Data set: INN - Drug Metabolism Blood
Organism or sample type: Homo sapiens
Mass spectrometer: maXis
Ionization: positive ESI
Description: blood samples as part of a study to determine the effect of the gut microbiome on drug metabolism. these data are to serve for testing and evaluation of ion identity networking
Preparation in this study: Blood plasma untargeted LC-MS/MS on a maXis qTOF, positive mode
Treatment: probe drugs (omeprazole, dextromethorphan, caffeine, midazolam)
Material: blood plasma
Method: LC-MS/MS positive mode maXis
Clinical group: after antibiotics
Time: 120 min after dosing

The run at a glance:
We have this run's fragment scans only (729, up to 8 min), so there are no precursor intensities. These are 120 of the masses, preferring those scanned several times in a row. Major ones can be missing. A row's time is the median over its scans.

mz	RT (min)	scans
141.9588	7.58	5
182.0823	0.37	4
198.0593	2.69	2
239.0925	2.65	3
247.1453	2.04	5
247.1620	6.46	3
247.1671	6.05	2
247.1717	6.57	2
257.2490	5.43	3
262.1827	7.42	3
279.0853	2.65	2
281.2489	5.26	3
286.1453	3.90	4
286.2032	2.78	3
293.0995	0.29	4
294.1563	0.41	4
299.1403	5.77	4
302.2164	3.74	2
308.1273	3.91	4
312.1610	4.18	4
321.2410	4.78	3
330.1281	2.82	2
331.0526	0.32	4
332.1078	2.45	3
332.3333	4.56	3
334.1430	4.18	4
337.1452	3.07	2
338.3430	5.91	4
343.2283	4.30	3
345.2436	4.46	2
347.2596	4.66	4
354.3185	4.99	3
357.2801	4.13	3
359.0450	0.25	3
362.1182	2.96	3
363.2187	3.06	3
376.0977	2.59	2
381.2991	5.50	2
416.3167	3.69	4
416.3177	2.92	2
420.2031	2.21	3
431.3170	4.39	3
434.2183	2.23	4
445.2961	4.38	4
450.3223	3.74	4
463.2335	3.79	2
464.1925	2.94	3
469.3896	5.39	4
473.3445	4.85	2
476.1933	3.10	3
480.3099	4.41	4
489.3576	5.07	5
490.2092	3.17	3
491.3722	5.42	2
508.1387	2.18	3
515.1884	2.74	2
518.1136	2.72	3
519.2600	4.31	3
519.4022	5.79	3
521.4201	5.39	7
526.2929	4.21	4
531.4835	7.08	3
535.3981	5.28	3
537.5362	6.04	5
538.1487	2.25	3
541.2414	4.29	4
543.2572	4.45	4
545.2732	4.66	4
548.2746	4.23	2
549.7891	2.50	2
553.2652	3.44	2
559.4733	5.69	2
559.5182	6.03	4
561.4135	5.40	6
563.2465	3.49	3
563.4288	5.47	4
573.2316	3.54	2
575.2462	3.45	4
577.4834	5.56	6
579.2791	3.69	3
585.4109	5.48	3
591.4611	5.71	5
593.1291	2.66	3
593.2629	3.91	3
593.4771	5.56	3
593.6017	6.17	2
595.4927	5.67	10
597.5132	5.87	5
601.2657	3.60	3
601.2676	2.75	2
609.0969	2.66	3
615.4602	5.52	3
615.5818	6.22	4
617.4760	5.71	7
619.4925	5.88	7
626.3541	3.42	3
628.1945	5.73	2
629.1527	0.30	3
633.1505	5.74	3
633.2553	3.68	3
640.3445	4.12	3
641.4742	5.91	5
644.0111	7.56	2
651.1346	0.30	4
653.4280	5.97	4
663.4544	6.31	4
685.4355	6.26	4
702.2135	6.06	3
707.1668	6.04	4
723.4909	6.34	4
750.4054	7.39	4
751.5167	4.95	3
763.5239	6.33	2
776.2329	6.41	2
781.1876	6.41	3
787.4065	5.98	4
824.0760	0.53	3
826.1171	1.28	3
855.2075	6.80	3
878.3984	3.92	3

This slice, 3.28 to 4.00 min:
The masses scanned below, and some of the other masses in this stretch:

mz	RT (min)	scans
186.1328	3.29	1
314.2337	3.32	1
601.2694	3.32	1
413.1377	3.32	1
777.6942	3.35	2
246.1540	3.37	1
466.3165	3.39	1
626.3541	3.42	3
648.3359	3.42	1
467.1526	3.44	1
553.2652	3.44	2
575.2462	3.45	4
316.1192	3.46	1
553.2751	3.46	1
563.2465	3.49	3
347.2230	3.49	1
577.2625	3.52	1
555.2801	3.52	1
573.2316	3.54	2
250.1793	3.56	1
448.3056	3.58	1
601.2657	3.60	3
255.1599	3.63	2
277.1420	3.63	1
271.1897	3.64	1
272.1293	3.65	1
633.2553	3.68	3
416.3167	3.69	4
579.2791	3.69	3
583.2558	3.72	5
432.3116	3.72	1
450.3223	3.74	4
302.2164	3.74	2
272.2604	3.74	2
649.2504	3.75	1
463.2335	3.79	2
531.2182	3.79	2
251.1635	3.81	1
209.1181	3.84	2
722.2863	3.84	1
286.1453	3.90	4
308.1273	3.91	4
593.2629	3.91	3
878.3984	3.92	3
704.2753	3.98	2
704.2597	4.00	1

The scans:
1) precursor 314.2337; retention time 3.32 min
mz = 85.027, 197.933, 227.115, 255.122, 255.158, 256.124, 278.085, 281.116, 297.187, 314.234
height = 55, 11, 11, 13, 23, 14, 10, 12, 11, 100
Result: Tentative composition C17H32NO4+.

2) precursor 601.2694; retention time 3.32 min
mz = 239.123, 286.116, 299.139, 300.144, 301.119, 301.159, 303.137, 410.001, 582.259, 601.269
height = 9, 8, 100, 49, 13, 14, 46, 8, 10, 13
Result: Tentative composition C33H37N4O7+. Likely class: Tetrapyrroles and derivatives.
Peak assignments:
239.123 C8H19N2O6+
299.139 C17H19N2O3+
301.119 C16H17N2O4+
301.159 C22H21O+
601.269 C33H37N4O7+ precursor

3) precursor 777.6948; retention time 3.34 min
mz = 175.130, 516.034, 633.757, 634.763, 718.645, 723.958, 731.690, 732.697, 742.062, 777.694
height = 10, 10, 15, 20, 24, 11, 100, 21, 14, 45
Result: Tentative composition C47H94NaO6+. A better scan would help confirm this.
Peak assignments:
731.690 C46H92NaO4+
777.694 C47H94NaO6+ precursor

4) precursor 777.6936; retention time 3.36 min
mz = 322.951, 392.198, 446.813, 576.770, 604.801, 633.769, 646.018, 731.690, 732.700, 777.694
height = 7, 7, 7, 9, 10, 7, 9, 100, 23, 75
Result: Tentative composition C47H94NaO6+. A better scan would help confirm this.
Peak assignments:
731.690 C46H92NaO4+
777.694 C47H94NaO6+ precursor

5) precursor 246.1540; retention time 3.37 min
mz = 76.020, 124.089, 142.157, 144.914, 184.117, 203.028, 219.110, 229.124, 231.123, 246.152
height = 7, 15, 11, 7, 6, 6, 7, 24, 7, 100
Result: Ion formula C12H24NO2S+; adduct and structure open. A better scan would help confirm this.

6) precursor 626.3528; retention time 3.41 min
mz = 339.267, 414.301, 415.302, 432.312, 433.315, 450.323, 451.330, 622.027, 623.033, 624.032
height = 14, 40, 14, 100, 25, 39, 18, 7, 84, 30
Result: Likely formula C32H51NO11 ([M+H]+, ion C32H52NO11+).
Peak assignments:
339.267 C24H35O+
414.301 C26H40NO3+
432.312 C26H42NO4+
450.323 C26H44NO5+
451.330 C23H47O8+
Candidates for C32H51NO11 [M+H]+, with the chance of each:
0.24 Glycochenodeoxycholic acid 3-glucuronide, CC(CCC(=O)NCC(=O)O)C1CCC2C3C(O)CC4CC(OC5OC(C(=O)O)C(O)C(O)C5O)CCC4(C)C3CCC12C
0.05 CC(CCC(=O)NCC(=O)O)C1CCC2C3CCC4CC(OC5OC(C(=O)O)C(O)C(O)C5O)CCC4(C)C3CC(O)C12C (in silico)
0.71 none of these

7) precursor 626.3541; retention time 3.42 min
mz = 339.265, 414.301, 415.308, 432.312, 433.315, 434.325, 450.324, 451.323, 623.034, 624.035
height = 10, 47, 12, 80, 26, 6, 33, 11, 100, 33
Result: Likely formula C32H51NO11 ([M+H]+, ion C32H52NO11+).
Peak assignments:
414.301 C26H40NO3+
415.308 C23H43O6+
432.312 C26H42NO4+
450.324 C26H44NO5+
451.323 C30H43O3+
Candidates for C32H51NO11 [M+H]+, with the chance of each:
0.23 Glycochenodeoxycholic acid 3-glucuronide, CC(CCC(=O)NCC(=O)O)C1CCC2C3C(O)CC4CC(OC5OC(C(=O)O)C(O)C(O)C5O)CCC4(C)C3CCC12C
0.08 CC(CCC(=O)NCC(=O)O)C1CCC2C3CCC4CC(OC5OC(C(=O)O)C(O)C(O)C5O)CCC4(C)C3CC(O)C12C (in silico)
0.69 none of these

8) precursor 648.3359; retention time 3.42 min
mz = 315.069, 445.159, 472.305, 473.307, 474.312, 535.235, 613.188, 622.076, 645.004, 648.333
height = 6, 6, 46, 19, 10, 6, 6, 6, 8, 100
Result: Elutes with scan 6, and the two masses fit one molecule, C32H51NO11, as [M+H]+ there and [M+Na]+ here. That would make the ion C32H51NNaO11+.
Peak assignments:
472.305 C26H43NNaO5+
648.333 C32H51NNaO11+ precursor

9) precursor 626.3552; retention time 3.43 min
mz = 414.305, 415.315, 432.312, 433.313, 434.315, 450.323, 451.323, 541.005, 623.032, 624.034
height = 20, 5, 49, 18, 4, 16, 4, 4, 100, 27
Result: Tentative composition C32H52NO11+. A better scan would help confirm this. Some main peaks are unassigned, so the spectrum may be mixed.

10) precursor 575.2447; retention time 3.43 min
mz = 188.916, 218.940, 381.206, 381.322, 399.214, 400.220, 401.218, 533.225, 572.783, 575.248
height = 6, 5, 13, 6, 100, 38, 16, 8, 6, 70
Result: Tentative composition C28H40NaO11+. A better scan would help confirm this.
Peak assignments:
399.214 C22H32NaO5+
575.248 C28H40NaO11+ precursor

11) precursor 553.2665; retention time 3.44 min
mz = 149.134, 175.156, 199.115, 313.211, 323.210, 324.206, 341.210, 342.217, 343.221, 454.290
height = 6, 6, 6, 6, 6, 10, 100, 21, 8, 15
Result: Tentative composition C28H41O11+. Another ion of the same compound would help confirm this.
Peak assignments:
149.134 C11H17+
323.210 C15H31O7+
341.210 C22H29O3+

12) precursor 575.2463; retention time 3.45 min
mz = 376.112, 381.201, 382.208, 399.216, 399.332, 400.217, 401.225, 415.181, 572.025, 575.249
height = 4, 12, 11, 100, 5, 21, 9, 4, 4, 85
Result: Likely formula C28H40O11 ([M+Na]+, ion C28H40NaO11+).
Peak assignments:
399.216 C22H32NaO5+
575.249 C28H40NaO11+ precursor

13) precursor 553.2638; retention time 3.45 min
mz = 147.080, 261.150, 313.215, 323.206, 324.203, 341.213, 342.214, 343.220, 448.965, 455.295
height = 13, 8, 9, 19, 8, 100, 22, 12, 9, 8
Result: Comes out with scan 12, and together they fit one molecule, C28H40O11, as [M+Na]+ there and [M+H]+ here. Going by this scan only: Tentative composition C26H42NaO11+.
Peak assignments:
261.150 C16H21O3+
323.206 C15H31O7+
341.213 C20H30NaO3+

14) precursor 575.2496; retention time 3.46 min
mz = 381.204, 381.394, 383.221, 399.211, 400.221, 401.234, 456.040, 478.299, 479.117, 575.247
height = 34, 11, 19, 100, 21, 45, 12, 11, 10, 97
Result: Tentative composition C28H40NaO11+.

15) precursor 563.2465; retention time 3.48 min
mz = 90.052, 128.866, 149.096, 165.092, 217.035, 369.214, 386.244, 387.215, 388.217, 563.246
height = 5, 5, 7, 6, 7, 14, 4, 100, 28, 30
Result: Tentative composition C27H40NaO11+. A better scan would help confirm this.
Peak assignments:
149.096 C10H13O+
165.092 C10H13O2+
217.035 C8H9O7+
369.214 C16H33O9+
387.215 C21H32NaO5+
563.246 C27H40NaO11+ precursor

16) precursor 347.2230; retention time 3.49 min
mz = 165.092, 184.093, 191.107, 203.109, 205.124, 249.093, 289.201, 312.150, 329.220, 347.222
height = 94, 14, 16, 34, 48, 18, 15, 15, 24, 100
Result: Likely formula C21H30O4 ([M+H]+, ion C21H31O4+).

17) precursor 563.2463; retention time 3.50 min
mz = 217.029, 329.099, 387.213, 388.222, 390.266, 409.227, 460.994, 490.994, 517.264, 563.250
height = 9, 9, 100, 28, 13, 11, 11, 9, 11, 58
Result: Ion formula C27H40NaO11+; adduct and structure open. A better scan would help confirm this.
Peak assignments:
329.099 C16H18NaO6+
387.213 C21H32NaO5+
409.227 C22H33O7+
563.250 C27H40NaO11+ precursor

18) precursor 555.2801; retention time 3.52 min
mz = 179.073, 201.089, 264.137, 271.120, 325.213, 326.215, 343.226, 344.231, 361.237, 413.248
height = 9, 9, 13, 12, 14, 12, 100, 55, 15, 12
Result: Tentative composition C28H43O11+.
Peak assignments:
179.073 C10H11O3+
271.120 C13H19O6+
343.226 C22H31O3+
361.237 C22H33O4+

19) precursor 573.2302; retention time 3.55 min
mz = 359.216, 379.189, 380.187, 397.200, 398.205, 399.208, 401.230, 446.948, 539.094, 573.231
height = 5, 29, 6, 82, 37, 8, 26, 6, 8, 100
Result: Tentative composition C28H38NaO11+. A better scan would help confirm this.
Peak assignments:
397.200 C22H30NaO5+
573.231 C28H38NaO11+ precursor

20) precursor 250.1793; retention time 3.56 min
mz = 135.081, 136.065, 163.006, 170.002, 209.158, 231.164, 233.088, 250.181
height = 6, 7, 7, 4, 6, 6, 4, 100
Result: Tentative composition C15H24NO2+. A better scan would help confirm this.

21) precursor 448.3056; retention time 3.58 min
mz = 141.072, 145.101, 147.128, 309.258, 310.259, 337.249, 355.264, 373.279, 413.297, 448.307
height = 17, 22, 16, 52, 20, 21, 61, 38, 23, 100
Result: Tentative composition C26H42NO5+.

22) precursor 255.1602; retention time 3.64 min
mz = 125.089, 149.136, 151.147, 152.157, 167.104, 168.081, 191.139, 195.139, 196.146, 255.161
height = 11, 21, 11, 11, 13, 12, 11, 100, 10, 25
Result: Tentative composition C12H24NaO4+. A better scan would help confirm this.
Peak assignments:
167.104 C8H16NaO2+
195.139 C12H19O2+

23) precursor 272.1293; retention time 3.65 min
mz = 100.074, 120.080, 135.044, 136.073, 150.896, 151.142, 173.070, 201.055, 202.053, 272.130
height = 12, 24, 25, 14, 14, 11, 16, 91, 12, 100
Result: Likely formula C16H17NO3 ([M+H]+, ion C16H18NO3+). Likely class: Benzodioxoles.
Peak assignments:
120.080 C8H10N+
135.044 C8H7O2+
201.055 C12H9O3+
272.130 C16H18NO3+ precursor
Candidates for C16H17NO3 [M+H]+, with the chance of each:
0.33 Piperyline, O=C(C=CC=Cc1ccc2c(c1)OCO2)N1CCCC1
0.67 none of these

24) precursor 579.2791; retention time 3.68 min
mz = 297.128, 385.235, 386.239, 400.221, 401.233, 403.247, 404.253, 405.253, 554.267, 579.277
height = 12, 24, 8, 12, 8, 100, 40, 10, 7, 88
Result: Ion formula C28H44NaO11+; adduct and structure open.
Peak assignments:
385.235 C22H34NaO4+
403.247 C22H36NaO5+
579.277 C28H44NaO11+ precursor

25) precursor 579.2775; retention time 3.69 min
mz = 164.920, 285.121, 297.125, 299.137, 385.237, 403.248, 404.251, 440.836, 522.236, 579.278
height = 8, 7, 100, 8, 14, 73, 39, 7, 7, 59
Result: Tentative composition C28H44NaO11+. A better scan would help confirm this.
Peak assignments:
285.121 C10H21O9+
299.137 C11H23O9+
403.248 C22H36NaO5+
579.278 C28H44NaO11+ precursor

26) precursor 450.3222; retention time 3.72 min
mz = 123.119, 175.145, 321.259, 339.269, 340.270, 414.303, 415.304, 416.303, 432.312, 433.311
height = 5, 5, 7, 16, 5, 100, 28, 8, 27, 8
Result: Glycoursodeoxycholic acid, CC(CCC(=O)NCC(=O)O)C1CCC2C3C(O)CC4CC(O)CCC4(C)C3CCC12C or a close isomer (C26H43NO5, [M+H]+).
Peak assignments:
123.119 C9H15+
321.259 C24H33+
339.269 C24H35O+
414.303 C26H40NO3+
432.312 C26H42NO4+

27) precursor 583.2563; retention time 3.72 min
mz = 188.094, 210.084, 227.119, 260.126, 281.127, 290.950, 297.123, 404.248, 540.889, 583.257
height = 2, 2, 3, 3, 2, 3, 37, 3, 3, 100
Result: Tentative composition C33H35N4O6+.
Peak assignments:
188.094 C8H14NO4+
227.119 C14H15N2O+
260.126 C10H18N3O5+
281.127 C12H17N4O4+
583.257 C33H35N4O6+ precursor

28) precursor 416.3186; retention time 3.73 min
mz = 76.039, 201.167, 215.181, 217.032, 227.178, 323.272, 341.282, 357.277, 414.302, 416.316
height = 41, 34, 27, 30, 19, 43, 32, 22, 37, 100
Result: [M+H-H2O]+ of C26H43NO4; a weak lead is Glycolithocholic acid, CC(CCC(=O)NCC(=O)O)C1CCC2C3CCC4CC(O)CCC4(C)C3CCC12C or something close to it.

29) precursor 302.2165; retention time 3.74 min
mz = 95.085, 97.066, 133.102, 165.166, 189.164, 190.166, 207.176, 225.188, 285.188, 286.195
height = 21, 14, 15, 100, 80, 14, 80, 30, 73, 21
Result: Ion formula C16H32NO2S+; adduct and structure open.
Peak assignments:
95.085 C7H11+
97.066 C6H9O+
133.102 C10H13+
165.166 C12H21+
189.164 C14H21+
207.176 C14H23O+
225.188 C14H25O2+
285.188 C16H29O2S+

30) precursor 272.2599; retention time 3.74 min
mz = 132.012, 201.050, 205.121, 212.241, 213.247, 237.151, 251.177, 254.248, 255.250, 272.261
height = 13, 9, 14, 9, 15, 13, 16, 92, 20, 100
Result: Ion formula C16H34NO2+; adduct and structure open.
Peak assignments:
254.248 C16H32NO+
272.261 C16H34NO2+ precursor
Candidates for C16H33NO2 [M+H]+, with the chance of each:
0.17 3-dehydrohexadecasphinganine, CCCCCCCCCCCCCC(=O)C(N)CO
0.04 N-(3-hydroxytetradecan-2-yl)acetamide, CCCCCCCCCCCC(O)C(C)NC(C)=O
0.79 none of these

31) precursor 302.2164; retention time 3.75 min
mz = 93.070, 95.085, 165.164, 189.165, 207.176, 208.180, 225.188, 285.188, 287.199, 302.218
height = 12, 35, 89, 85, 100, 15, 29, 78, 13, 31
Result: Ion formula C16H32NO2S+; adduct and structure open.
Peak assignments:
93.070 C7H9+
95.085 C7H11+
165.164 C12H21+
189.165 C14H21+
207.176 C14H23O+
285.188 C16H29O2S+
302.218 C16H32NO2S+ precursor

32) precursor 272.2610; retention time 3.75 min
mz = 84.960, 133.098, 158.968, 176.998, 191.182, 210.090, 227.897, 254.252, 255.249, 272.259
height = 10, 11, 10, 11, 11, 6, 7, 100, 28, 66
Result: Ion formula C16H34NO2+; adduct and structure open. A better scan would help confirm this.

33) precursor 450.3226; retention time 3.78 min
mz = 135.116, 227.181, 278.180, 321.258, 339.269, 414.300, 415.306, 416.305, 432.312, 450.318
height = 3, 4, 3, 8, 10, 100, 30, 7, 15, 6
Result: Glycoursodeoxycholic acid, CC(CCC(=O)NCC(=O)O)C1CCC2C3C(O)CC4CC(O)CCC4(C)C3CCC12C or a close isomer (C26H43NO5, [M+H]+). Likely class: Steroids and steroid derivatives.
Peak assignments:
227.181 C17H23+
321.258 C24H33+
339.269 C24H35O+
414.300 C26H40NO3+
432.312 C26H42NO4+
450.318 C26H44NO5+ precursor

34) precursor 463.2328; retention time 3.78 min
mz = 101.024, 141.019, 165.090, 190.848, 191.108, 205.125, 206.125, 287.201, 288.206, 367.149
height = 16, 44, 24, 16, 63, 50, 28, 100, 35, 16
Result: Tentative composition C25H35O8+. A better scan would help confirm this.
Peak assignments:
101.024 C4H5O3+
141.019 C6H5O4+
165.090 C10H13O2+
191.108 C12H15O2+
287.201 C19H27O2+

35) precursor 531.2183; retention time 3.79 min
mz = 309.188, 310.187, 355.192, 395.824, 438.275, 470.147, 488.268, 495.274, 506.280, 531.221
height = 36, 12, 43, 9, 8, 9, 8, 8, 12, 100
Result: Ion formula C26H36NaO10+; adduct and structure open. A better scan would help confirm this.

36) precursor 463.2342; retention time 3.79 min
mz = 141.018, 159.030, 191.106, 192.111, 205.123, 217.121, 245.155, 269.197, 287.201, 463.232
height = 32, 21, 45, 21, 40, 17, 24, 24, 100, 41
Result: Tentative composition C25H35O8+.
Peak assignments:
141.018 C6H5O4+
159.030 C6H7O5+
191.106 C12H15O2+
205.123 C13H17O2+
217.121 C14H17O2+
245.155 C16H21O2+
287.201 C19H27O2+
463.232 C25H35O8+ precursor
Candidates for C25H34O8 [M+H]+, with the chance of each:
0.14 CC12CCC3C(CC=C4C=C(OC5OC(C(=O)O)C(O)C(O)C5O)CCC43C)C1CCC2=O
0.86 none of these

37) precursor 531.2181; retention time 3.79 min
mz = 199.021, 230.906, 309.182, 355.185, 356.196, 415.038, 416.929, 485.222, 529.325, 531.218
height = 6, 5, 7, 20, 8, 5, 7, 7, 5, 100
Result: Tentative composition C26H36NaO10+. A better scan would help confirm this.

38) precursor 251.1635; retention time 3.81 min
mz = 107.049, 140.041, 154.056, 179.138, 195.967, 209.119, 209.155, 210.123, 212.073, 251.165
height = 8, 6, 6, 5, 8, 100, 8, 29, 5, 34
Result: Tentative composition C15H23O3+. A better scan would help confirm this.
Peak assignments:
107.049 C7H7O+
209.119 C12H17O3+
209.155 C13H21O2+
251.165 C15H23O3+ precursor

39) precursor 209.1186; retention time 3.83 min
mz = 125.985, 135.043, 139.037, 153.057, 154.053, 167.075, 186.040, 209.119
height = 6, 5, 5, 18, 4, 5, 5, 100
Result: Ion formula C12H17O3+; adduct and structure open. A better scan would help confirm this.

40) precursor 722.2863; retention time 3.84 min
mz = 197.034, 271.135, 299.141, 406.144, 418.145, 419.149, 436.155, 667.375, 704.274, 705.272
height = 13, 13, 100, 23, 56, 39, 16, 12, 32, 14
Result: Neutral losses: H2O to 704.274. No confident formula. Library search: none.

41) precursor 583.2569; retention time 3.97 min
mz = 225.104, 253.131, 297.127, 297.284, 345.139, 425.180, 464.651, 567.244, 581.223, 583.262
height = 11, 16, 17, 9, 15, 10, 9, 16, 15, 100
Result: Tentative composition C33H35N4O6+. A better scan would help confirm this.
Peak assignments:
225.104 C14H13N2O+
253.131 C11H17N4O3+
345.139 C25H17N2+
583.262 C33H35N4O6+ precursor

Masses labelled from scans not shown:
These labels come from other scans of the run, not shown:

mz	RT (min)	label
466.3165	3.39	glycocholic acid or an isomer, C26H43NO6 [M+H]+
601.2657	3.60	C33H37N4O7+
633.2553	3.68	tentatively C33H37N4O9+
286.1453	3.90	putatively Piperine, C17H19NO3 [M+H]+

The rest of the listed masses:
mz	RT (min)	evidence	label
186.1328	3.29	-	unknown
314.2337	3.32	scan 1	tentatively C17H32NO4+
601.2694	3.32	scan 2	tentatively C33H37N4O7+
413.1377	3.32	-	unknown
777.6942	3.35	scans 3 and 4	tentatively C47H94NaO6+
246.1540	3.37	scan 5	probably C12H24NO2S+
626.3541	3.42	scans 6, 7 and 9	probably C32H51NO11 [M+H]+
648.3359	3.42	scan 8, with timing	probably [M+Na]+ of the molecule that gives 626.3541 (C32H51NO11)
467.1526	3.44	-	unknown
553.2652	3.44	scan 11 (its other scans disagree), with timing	probably [M+H]+ of the molecule that gives 575.2462 (C28H40O11)
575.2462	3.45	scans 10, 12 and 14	probably C28H40O11 [M+Na]+
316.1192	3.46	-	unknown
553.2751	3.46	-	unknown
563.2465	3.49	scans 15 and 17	tentatively C27H40NaO11+
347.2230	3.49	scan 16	probably C21H30O4 [M+H]+
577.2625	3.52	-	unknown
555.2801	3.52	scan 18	tentatively C28H43O11+
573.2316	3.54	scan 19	tentatively C28H38NaO11+
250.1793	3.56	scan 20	tentatively C15H24NO2+
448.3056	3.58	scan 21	tentatively C26H42NO5+
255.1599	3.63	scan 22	tentatively C12H24NaO4+
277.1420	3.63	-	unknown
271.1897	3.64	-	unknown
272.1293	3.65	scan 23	probably C16H17NO3 [M+H]+
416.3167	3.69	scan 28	tentatively Glycolithocholic acid or an isomer, C26H43NO4 [M+H-H2O]+
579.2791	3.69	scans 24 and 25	C28H44NaO11+
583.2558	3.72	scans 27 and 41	tentatively C33H35N4O6+
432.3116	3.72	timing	probably [M+H-H2O]+ of the molecule that gives 450.3223 (Glycoursodeoxycholic acid or an isomer)
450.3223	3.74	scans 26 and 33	Glycoursodeoxycholic acid or an isomer, C26H43NO5 [M+H]+
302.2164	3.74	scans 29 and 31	C16H32NO2S+
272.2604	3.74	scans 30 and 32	C16H34NO2+
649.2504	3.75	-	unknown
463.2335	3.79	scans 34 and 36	tentatively C25H35O8+
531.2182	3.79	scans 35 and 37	probably C26H36NaO10+
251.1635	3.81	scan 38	tentatively C15H23O3+
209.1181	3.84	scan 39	probably C12H17O3+
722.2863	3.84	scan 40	unknown
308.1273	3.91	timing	probably [M+Na]+ of the molecule that gives 286.1453 (putatively Piperine)
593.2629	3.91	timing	probably [2M+Na]+ of the molecule that gives 286.1453 (putatively Piperine)
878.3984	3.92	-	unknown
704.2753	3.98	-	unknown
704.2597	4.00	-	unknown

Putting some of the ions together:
- At 3.42 min, 2 masses probably come from one molecule, C32H51NO11: 626.3541 [M+H]+ and 648.3359 [M+Na]+.
- At 3.45 min, 2 masses probably come from one molecule, C28H40O11: 575.2462 [M+Na]+ and 553.2652 [M+H]+.
- At 3.74 min, 2 masses probably come from one molecule, Glycoursodeoxycholic acid or an isomer (C26H43NO5): 450.3223 [M+H]+ and 432.3116 [M+H-H2O]+.
- At 3.90 min, 3 masses probably come from one molecule, putatively Piperine (C17H19NO3): 286.1453 [M+H]+, 308.1273 [M+Na]+ and 593.2629 [2M+Na]+.